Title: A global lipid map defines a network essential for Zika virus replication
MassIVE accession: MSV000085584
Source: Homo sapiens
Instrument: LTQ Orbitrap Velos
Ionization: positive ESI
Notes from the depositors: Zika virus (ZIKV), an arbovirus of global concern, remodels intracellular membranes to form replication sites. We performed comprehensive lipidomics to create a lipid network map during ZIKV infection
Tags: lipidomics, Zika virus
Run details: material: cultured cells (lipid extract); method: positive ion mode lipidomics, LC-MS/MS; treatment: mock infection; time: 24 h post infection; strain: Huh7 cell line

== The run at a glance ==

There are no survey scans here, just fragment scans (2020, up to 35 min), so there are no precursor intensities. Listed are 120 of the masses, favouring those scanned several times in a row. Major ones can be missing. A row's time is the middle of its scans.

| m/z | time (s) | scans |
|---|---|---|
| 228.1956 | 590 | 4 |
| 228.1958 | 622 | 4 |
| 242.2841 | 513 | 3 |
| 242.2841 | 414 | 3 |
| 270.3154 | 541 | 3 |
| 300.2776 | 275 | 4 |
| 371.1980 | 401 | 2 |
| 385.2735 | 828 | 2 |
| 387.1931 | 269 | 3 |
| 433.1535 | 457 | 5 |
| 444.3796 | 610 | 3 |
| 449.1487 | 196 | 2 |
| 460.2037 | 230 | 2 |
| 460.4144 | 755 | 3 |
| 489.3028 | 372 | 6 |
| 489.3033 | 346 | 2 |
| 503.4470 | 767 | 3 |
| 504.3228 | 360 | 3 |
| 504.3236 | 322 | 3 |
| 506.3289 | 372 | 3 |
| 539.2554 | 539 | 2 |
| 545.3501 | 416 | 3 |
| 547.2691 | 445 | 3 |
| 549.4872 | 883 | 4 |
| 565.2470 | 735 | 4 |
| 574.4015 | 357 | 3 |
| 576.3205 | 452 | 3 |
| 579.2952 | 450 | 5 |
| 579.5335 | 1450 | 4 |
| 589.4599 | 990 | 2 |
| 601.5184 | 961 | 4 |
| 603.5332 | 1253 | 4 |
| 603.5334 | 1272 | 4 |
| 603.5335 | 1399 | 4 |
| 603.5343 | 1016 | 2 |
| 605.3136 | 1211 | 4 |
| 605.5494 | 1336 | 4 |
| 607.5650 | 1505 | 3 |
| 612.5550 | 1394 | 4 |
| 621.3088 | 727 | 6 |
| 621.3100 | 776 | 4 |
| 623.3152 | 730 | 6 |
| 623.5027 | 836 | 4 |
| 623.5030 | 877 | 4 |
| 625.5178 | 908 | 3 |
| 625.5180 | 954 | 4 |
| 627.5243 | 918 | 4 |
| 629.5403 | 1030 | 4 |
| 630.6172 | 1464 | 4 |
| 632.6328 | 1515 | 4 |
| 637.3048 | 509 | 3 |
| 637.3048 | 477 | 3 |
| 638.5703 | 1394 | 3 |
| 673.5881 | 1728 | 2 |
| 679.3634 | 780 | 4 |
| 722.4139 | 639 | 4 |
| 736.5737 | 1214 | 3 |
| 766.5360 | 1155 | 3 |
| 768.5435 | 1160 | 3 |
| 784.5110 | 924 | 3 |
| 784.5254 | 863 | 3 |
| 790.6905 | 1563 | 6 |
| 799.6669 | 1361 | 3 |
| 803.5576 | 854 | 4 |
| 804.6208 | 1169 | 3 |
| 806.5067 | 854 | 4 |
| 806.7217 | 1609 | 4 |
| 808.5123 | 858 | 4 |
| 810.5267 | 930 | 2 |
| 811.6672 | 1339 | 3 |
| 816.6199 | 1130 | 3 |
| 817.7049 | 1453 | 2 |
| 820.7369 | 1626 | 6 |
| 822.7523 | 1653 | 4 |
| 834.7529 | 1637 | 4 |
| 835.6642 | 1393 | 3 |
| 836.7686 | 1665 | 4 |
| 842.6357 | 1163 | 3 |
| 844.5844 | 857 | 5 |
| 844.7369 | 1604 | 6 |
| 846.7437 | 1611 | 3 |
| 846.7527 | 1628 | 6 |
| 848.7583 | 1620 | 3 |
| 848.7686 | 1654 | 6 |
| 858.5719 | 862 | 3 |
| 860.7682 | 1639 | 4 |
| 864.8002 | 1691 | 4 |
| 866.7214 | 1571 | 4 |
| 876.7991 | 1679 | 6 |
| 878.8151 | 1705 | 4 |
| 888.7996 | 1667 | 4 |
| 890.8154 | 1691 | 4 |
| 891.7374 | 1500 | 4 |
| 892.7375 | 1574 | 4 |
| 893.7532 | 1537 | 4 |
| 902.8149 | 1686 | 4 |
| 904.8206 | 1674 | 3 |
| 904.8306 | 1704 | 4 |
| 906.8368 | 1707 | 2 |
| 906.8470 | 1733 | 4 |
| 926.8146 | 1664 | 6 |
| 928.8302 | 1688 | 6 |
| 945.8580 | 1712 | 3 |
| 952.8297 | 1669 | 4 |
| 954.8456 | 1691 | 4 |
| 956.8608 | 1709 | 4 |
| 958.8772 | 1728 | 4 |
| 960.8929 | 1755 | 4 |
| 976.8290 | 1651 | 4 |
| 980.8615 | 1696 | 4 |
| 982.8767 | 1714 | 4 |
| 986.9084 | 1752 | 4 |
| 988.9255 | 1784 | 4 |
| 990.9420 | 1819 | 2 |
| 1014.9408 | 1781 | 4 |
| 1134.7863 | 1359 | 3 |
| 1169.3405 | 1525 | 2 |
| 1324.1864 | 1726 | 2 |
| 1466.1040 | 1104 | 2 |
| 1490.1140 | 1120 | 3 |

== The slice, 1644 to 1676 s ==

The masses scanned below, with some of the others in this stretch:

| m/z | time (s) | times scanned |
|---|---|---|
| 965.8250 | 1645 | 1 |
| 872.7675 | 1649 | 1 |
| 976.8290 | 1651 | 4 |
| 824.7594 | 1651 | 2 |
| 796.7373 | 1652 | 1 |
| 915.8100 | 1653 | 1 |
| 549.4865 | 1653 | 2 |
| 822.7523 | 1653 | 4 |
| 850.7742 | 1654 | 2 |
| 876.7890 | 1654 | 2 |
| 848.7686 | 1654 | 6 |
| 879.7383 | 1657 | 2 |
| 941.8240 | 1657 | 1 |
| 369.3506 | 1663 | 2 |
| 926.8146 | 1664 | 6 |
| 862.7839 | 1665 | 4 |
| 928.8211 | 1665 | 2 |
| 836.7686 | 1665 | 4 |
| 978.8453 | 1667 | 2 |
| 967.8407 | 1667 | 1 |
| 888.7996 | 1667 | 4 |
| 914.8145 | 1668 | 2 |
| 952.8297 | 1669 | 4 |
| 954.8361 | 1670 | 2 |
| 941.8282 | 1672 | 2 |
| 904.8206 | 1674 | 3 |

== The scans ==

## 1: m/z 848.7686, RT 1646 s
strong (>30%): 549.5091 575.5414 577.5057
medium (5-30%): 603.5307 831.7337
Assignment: Best ion formula, uncertain: C53H102NO6+.

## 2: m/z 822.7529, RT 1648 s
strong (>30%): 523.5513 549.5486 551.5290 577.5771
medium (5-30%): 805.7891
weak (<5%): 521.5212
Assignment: Best ion formula, uncertain: C51H100NO6+.

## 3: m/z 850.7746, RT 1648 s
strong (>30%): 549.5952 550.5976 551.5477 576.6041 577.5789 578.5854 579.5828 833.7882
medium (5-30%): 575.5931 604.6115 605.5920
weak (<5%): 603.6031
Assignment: Best ion formula, uncertain: C53H102NO6+. The selected precursor is its M+2 isotope peak.

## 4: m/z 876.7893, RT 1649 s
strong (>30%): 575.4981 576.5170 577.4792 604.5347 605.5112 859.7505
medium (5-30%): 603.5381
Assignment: Best ion formula, uncertain: C55H104NO6+. The selected precursor is its M+2 isotope peak.

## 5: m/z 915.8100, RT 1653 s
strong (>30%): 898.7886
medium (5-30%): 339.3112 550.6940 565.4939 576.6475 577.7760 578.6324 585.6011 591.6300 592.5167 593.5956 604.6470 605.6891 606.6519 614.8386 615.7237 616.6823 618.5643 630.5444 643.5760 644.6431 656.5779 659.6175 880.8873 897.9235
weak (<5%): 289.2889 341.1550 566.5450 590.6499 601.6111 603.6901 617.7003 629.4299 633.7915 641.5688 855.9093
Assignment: Best ion formula, uncertain: C57H107N2O6+. Another ion of the same compound would help confirm this.

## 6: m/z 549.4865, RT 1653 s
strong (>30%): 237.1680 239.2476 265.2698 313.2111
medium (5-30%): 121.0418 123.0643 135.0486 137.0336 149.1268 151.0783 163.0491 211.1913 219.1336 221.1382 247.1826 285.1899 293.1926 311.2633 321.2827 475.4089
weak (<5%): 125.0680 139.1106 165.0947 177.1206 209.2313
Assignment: The ion is C35H65O4+. This scan alone may not settle the call. Some main peaks are unassigned, so the spectrum may be mixed.

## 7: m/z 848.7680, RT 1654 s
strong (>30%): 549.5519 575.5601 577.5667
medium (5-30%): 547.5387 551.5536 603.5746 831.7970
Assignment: Best ion formula, uncertain: C53H102NO6+. This scan alone may not settle the call.

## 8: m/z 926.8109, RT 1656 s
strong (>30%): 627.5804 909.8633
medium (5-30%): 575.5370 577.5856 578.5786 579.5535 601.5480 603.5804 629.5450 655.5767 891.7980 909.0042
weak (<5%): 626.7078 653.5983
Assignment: Best ion formula, uncertain: C59H106NO6+. The selected precursor is its M+2 isotope peak.

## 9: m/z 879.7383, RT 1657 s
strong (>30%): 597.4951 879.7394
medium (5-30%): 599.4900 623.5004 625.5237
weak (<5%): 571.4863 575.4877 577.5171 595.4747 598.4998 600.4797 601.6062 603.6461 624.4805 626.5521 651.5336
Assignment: Best ion formula, uncertain: C55H100NaO6+. This spectrum alone may not be enough to confirm it.

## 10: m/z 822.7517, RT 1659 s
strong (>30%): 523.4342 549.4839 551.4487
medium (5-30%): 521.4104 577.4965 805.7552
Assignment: The ion is C51H100NO6+.

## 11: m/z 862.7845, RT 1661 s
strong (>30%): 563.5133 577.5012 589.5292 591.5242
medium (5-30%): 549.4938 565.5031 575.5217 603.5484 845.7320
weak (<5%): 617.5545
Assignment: The ion is C54H104NO6+.

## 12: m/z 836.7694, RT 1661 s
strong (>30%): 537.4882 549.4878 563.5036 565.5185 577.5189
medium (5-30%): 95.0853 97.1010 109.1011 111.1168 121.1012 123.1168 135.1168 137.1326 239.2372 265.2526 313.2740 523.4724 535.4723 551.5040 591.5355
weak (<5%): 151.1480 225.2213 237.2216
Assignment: triacylglycerol; TG 49:1; C52H98O6; [M+NH4]+.

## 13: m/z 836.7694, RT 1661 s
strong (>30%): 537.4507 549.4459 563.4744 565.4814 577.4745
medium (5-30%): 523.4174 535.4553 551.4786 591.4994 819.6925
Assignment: The ion is C52H102NO6+. This scan alone may not settle the call. Some main peaks are unassigned, so the spectrum may be mixed.

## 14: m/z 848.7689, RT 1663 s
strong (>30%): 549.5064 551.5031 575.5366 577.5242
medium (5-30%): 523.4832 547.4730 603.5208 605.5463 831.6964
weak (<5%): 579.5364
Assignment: The ion is C53H102NO6+.

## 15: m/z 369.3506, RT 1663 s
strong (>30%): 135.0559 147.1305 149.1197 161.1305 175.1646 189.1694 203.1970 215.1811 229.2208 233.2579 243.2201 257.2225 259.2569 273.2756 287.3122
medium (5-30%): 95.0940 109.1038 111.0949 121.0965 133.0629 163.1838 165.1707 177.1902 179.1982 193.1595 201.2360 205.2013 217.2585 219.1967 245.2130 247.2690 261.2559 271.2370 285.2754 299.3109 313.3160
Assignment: The ion is C27H45+. This scan alone may not settle the call. Some main peaks are unassigned, so the spectrum may be mixed.

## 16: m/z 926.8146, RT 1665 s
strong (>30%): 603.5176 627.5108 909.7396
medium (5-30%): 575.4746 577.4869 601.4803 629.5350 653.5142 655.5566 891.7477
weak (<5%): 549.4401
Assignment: The ion is C59H108NO6+. Some main peaks are unassigned, so the spectrum may be mixed.

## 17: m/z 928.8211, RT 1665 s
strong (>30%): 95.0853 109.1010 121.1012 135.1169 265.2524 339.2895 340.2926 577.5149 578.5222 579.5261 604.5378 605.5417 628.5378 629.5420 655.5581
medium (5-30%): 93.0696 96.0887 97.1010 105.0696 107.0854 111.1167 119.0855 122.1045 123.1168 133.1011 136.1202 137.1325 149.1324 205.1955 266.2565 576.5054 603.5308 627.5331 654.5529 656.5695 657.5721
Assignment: Best ion formula, uncertain: C59H108NO6+. The selected precursor is its M+2 isotope peak.

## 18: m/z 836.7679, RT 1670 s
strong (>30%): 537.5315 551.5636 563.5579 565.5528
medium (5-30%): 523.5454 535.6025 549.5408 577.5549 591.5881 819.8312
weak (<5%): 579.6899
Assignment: The ion is C52H102NO6+. This scan alone may not settle the call.

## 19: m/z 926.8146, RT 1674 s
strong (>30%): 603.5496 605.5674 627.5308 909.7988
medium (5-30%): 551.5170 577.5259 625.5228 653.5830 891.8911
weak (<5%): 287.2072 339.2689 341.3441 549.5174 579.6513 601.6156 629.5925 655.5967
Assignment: The ion is C59H108NO6+.

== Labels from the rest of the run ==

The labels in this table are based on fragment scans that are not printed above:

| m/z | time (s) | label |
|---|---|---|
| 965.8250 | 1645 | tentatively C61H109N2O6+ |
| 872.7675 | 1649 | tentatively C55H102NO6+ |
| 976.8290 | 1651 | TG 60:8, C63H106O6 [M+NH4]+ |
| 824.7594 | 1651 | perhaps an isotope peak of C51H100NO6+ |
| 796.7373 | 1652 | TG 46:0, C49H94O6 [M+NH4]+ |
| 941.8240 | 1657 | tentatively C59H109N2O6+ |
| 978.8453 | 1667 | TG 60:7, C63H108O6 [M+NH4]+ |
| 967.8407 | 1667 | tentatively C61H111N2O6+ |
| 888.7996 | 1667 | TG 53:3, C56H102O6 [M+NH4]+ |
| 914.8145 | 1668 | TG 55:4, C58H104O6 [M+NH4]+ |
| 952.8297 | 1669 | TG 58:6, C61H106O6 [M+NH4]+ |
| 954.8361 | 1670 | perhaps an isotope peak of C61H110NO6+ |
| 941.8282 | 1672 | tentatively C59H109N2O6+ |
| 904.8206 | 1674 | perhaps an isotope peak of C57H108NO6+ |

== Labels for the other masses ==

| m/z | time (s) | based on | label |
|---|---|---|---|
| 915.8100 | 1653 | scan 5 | tentatively C57H107N2O6+ |
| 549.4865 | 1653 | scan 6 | probably C35H65O4+ (the spectrum may be mixed) |
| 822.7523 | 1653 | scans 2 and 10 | tentatively C51H100NO6+ |
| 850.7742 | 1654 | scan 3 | perhaps an isotope peak of C53H102NO6+ |
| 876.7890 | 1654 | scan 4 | perhaps an isotope peak of C55H104NO6+ |
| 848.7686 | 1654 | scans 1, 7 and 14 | tentatively C53H102NO6+ |
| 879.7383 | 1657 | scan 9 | tentatively C55H100NaO6+ |
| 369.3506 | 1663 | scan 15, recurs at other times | probably C27H45+ (the spectrum may be mixed) (perhaps background, or a peak's tail) |
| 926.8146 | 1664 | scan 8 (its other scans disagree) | perhaps an isotope peak of C59H106NO6+ |
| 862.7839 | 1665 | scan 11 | probably C54H104NO6+ |
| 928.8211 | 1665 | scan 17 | perhaps an isotope peak of C59H108NO6+ |
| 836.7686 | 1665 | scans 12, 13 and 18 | TG 49:1, C52H98O6 [M+NH4]+ |